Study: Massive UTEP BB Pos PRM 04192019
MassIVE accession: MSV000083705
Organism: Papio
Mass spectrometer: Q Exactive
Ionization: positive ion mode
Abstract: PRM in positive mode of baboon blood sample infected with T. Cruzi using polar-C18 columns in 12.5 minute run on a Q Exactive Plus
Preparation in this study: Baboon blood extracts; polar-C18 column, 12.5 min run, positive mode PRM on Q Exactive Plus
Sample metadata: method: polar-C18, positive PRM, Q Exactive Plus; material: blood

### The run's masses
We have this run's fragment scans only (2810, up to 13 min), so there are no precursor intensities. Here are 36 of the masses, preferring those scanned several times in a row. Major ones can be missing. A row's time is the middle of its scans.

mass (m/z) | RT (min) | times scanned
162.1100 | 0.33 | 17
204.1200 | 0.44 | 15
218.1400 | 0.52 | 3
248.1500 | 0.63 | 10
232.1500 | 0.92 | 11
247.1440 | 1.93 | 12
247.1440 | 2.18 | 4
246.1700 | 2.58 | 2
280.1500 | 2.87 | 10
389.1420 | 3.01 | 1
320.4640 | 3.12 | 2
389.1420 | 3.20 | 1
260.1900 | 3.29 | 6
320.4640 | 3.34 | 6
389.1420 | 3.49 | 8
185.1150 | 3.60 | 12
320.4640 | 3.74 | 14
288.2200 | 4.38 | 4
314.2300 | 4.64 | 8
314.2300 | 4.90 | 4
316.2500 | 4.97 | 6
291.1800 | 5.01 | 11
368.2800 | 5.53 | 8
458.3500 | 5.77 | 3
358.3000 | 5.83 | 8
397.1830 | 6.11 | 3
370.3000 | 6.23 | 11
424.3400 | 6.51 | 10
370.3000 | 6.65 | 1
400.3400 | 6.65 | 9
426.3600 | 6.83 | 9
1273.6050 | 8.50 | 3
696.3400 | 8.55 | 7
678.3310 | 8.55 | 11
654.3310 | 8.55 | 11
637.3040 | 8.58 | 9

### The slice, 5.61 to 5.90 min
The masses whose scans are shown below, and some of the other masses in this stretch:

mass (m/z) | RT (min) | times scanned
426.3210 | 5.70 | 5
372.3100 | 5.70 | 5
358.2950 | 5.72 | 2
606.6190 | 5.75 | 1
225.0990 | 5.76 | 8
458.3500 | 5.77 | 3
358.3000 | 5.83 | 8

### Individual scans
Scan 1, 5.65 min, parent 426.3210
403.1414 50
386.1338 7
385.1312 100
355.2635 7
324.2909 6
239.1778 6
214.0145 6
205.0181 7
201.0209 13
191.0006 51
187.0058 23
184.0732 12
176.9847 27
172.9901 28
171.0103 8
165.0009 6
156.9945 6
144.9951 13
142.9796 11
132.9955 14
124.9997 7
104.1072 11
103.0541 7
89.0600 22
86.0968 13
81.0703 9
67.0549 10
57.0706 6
The ion is C24H44NO5+. A better scan would help confirm this. Some main peaks are unassigned, so the spectrum may be mixed.

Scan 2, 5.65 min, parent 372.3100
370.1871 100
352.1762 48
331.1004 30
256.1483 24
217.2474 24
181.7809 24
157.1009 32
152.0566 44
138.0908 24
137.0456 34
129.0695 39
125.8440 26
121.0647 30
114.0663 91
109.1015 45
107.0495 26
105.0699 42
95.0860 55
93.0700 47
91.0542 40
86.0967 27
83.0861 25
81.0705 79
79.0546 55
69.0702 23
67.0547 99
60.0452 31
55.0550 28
The ion is C21H42NO4+. A better scan would help confirm this. (p = 0.92).
Annotated peaks:
55.0550 = C4H7+
60.0452 = C2H6NO+
67.0547 = C5H7+
69.0702 = C5H9+
79.0546 = C6H7+
81.0705 = C6H9+
83.0861 = C6H11+
86.0967 = C5H12N+
91.0542 = C7H7+
93.0700 = C7H9+
95.0860 = C7H11+
105.0699 = C8H9+
107.0495 = C7H7O+
109.1015 = C8H13+
121.0647 = C8H9O+
129.0695 = C10H9+
138.0908 = C8H12NO+
157.1009 = C12H13+

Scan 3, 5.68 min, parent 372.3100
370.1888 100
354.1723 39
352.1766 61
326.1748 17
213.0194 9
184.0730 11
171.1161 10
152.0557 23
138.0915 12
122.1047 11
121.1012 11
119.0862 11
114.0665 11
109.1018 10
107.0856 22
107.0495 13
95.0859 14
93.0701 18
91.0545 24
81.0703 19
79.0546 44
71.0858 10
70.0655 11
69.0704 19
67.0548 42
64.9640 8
The ion is C21H42NO4+. A better scan would help confirm this. (p = 0.94).
Annotated peaks:
67.0548 = C5H7+
69.0704 = C5H9+
71.0858 = C5H11+
79.0546 = C6H7+
81.0703 = C6H9+
91.0545 = C7H7+
93.0701 = C7H9+
95.0859 = C7H11+
107.0495 = C7H7O+
107.0856 = C8H11+
109.1018 = C8H13+
119.0862 = C9H11+
121.1012 = C9H13+
171.1161 = C13H15+

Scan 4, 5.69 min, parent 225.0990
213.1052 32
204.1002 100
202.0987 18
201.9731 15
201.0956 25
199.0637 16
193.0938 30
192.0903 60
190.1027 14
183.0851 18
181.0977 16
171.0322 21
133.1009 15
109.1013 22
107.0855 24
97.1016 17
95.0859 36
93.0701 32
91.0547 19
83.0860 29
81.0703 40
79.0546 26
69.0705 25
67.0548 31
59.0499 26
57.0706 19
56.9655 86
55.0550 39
Small ions: 109.1013 C8H13+, 95.0859 C7H11+, 93.0701 C7H9+, 91.0547 C7H7+, 83.0860 C6H11+, 81.0703 C6H9+, 79.0546 C6H7+, 69.0705 C5H9+, 67.0548 C5H7+, 59.0499 C3H7O+, 57.0706 C4H9+, 55.0550 C4H7+. Often a marker: 91.0547 (benzyl or tropylium); isomers are possible. No formula scored well. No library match.

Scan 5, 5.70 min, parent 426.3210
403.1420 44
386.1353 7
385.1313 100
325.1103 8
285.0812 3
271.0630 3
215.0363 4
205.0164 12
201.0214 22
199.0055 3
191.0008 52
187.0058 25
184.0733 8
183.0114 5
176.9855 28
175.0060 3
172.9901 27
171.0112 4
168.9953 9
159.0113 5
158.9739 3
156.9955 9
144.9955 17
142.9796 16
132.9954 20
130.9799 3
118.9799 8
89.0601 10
The ion is C24H44NO5+. A better scan would help confirm this. Some main peaks are unassigned, so the spectrum may be mixed.

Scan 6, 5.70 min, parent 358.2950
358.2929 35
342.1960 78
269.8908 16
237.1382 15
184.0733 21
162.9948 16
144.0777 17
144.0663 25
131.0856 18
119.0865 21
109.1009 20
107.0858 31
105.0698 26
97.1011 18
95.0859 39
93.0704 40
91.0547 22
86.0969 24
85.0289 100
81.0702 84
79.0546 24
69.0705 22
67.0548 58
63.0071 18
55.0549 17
Tentative composition C20H40NO4+. (p = 0.73).
Annotated peaks:
55.0549 = C4H7+
63.0071 = CH3O3+
67.0548 = C5H7+
69.0705 = C5H9+
79.0546 = C6H7+
81.0702 = C6H9+
85.0289 = C4H5O2+
86.0969 = C5H12N+
91.0547 = C7H7+
93.0704 = C7H9+
95.0859 = C7H11+
97.1011 = C7H13+
105.0698 = C8H9+
107.0858 = C8H11+
109.1009 = C8H13+
119.0865 = C9H11+
131.0856 = C10H11+
144.0663 = C6H10NO3+
358.2929 = precursor

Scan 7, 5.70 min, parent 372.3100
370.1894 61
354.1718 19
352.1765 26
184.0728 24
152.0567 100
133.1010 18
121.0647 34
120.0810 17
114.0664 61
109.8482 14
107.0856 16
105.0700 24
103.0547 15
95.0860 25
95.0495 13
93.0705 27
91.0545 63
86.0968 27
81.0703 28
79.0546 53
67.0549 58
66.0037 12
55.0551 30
The ion is C21H42NO4+. A better scan would help confirm this. (p = 0.93).
Annotated peaks:
55.0551 = C4H7+
67.0549 = C5H7+
79.0546 = C6H7+
81.0703 = C6H9+
86.0968 = C5H12N+
91.0545 = C7H7+
93.0705 = C7H9+
95.0495 = C6H7O+
95.0860 = C7H11+
103.0547 = C8H7+
105.0700 = C8H9+
107.0856 = C8H11+
120.0810 = C8H10N+
121.0647 = C8H9O+
133.1010 = C10H13+

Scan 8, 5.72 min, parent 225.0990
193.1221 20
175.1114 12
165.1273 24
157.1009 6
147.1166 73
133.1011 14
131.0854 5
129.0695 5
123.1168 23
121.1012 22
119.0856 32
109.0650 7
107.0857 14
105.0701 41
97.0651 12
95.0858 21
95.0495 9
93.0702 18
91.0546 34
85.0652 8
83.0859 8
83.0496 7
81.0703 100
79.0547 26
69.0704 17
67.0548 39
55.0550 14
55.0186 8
Small ions: 107.0857 C8H11+, 105.0701 C8H9+, 95.0858 C7H11+, 93.0702 C7H9+, 91.0546 C7H7+, 83.0859 C6H11+, 81.0703 C6H9+, 79.0547 C6H7+, 69.0704 C5H9+, 67.0548 C5H7+, 55.0550 C4H7+, 55.0186 C3H3O+. Often a marker: 91.0546 (benzyl or tropylium); isomers are possible. No formula scored well. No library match.

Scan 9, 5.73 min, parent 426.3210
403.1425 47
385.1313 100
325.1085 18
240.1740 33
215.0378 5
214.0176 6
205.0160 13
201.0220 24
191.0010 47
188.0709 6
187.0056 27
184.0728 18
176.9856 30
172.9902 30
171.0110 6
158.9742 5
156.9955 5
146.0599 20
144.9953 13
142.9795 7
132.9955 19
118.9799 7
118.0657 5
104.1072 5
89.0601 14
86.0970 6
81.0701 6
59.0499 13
The ion is C24H44NO5+. A better scan would help confirm this. Some main peaks are unassigned, so the spectrum may be mixed.

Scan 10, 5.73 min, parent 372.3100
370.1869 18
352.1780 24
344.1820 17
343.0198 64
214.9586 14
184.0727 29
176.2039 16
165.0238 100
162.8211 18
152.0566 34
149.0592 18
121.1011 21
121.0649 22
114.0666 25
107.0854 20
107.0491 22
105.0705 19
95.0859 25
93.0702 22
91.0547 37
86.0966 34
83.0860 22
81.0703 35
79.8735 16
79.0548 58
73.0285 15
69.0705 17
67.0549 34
The ion is C21H42NO4+. (p = 0.94). Class: Fatty Acyls. A better scan would help confirm this.
Annotated peaks:
67.0549 = C5H7+
69.0705 = C5H9+
73.0285 = C3H5O2+
79.0548 = C6H7+
81.0703 = C6H9+
83.0860 = C6H11+
86.0966 = C5H12N+
91.0547 = C7H7+
93.0702 = C7H9+
95.0859 = C7H11+
105.0705 = C8H9+
107.0491 = C7H7O+
107.0854 = C8H11+
121.0649 = C8H9O+
121.1011 = C9H13+
149.0592 = C9H9O2+

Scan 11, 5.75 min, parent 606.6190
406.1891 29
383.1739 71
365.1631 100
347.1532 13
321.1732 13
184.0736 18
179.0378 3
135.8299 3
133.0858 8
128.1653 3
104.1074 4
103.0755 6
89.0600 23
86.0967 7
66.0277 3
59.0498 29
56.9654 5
Small ions: 89.0600 C4H9O2+, 86.0967 C5H12N+, 59.0498 C3H7O+. Often a marker: 89.0600 (polyethylene glycol unit); isomers are possible. No formula scored well. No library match.

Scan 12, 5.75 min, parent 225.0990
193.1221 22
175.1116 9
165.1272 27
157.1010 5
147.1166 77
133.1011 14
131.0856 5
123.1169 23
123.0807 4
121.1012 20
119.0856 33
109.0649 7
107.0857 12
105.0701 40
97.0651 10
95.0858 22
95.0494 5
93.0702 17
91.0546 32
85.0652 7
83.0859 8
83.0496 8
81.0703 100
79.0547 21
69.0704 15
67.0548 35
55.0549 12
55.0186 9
Small ions: 107.0857 C8H11+, 105.0701 C8H9+, 95.0858 C7H11+, 93.0702 C7H9+, 91.0546 C7H7+, 83.0859 C6H11+, 81.0703 C6H9+, 79.0547 C6H7+, 69.0704 C5H9+, 67.0548 C5H7+, 55.0549 C4H7+, 55.0186 C3H3O+. Often a marker: 91.0546 (benzyl or tropylium); isomers are possible. No formula scored well. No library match.

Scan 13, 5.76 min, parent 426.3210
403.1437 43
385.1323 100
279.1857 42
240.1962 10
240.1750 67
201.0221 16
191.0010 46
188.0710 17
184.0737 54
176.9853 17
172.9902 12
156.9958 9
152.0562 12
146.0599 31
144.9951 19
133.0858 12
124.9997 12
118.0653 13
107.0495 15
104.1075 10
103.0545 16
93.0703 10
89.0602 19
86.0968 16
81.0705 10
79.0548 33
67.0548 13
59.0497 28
Small ions: 118.0653 C8H8N+, 104.1075 C5H14NO+, 103.0545 C8H7+, 93.0703 C7H9+, 89.0602 C4H9O2+, 86.0968 C5H12N+, 81.0705 C6H9+, 79.0548 C6H7+, 67.0548 C5H7+, 59.0497 C3H7O+. Often a marker: 89.0602 (polyethylene glycol unit); isomers are possible. No formula scored well. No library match.

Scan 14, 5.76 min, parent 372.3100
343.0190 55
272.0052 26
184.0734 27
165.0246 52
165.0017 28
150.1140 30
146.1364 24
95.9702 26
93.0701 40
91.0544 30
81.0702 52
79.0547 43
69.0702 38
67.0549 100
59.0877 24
The ion is C21H42NO4+. (p = 0.95). Class: Fatty Acyls. A better scan would help confirm this.
Annotated peaks:
67.0549 = C5H7+
69.0702 = C5H9+
79.0547 = C6H7+
81.0702 = C6H9+
91.0544 = C7H7+
93.0701 = C7H9+
150.1140 = C6H16NO3+

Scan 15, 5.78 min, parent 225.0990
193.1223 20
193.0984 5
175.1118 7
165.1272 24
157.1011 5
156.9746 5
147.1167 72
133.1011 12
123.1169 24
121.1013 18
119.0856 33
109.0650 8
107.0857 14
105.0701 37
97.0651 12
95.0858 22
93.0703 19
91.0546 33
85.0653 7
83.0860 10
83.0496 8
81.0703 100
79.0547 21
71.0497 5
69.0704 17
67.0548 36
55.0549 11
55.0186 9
Small ions: 121.1013 C9H13+, 119.0856 C9H11+, 107.0857 C8H11+, 105.0701 C8H9+, 95.0858 C7H11+, 93.0703 C7H9+, 91.0546 C7H7+, 83.0860 C6H11+, 81.0703 C6H9+, 79.0547 C6H7+, 69.0704 C5H9+, 67.0548 C5H7+, 55.0549 C4H7+, 55.0186 C3H3O+. Often a marker: 91.0546 (benzyl or tropylium); isomers are possible. No formula scored well. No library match.

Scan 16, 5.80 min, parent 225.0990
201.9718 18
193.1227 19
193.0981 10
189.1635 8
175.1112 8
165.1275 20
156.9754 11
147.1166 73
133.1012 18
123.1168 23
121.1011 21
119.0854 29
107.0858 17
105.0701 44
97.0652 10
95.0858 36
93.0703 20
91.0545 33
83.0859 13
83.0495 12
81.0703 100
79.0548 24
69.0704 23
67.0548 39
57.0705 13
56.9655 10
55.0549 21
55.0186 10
Small ions: 107.0858 C8H11+, 105.0701 C8H9+, 95.0858 C7H11+, 93.0703 C7H9+, 91.0545 C7H7+, 83.0859 C6H11+, 81.0703 C6H9+, 79.0548 C6H7+, 69.0704 C5H9+, 67.0548 C5H7+, 57.0705 C4H9+, 55.0549 C4H7+, 55.0186 C3H3O+. Often a marker: 91.0545 (benzyl or tropylium); isomers are possible. No formula scored well. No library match.

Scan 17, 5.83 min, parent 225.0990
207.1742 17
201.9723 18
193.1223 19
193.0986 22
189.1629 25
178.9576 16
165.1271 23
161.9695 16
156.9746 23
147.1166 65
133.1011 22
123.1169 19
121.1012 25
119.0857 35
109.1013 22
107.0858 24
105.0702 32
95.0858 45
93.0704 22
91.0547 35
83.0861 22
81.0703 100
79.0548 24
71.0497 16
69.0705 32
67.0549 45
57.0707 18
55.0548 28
Small ions: 121.1012 C9H13+, 119.0857 C9H11+, 109.1013 C8H13+, 107.0858 C8H11+, 105.0702 C8H9+, 95.0858 C7H11+, 93.0704 C7H9+, 91.0547 C7H7+, 83.0861 C6H11+, 81.0703 C6H9+, 79.0548 C6H7+, 69.0705 C5H9+, 67.0549 C5H7+, 57.0707 C4H9+, 55.0548 C4H7+. Often a marker: 91.0547 (benzyl or tropylium); isomers are possible. No formula scored well. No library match.

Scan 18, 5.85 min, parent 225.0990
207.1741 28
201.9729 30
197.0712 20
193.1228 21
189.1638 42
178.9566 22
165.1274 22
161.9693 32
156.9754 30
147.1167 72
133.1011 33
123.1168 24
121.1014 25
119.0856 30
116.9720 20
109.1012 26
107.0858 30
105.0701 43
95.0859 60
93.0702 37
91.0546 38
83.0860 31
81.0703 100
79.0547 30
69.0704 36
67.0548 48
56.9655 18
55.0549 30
Small ions: 121.1014 C9H13+, 119.0856 C9H11+, 109.1012 C8H13+, 107.0858 C8H11+, 105.0701 C8H9+, 95.0859 C7H11+, 93.0702 C7H9+, 91.0546 C7H7+, 83.0860 C6H11+, 81.0703 C6H9+, 79.0547 C6H7+, 69.0704 C5H9+, 67.0548 C5H7+, 55.0549 C4H7+. Often a marker: 91.0546 (benzyl or tropylium); isomers are possible. No formula scored well. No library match.

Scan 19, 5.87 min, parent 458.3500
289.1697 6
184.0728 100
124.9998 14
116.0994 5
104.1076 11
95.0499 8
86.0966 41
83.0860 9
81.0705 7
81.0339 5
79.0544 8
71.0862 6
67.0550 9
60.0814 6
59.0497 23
Small ions: 104.1076 C5H14NO+, 86.0966 C5H12N+, 83.0860 C6H11+, 81.0705 C6H9+, 79.0544 C6H7+, 71.0862 C5H11+, 67.0550 C5H7+, 60.0814 C3H10N+, 59.0497 C3H7O+. No formula scored well. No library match.

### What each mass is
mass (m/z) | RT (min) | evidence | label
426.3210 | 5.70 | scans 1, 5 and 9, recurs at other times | probably C24H44NO5+ (the spectrum may be mixed) (perhaps background, or a peak's tail)
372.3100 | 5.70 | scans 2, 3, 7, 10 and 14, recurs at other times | probably C21H42NO4+ (perhaps background, or a peak's tail)
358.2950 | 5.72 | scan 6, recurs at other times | tentatively C20H40NO4+ (perhaps background, or a peak's tail)
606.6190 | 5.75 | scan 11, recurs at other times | no label (perhaps background, or a peak's tail)
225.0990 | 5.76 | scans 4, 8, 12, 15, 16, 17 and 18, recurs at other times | no label (perhaps background, or a peak's tail)
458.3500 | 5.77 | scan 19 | no label
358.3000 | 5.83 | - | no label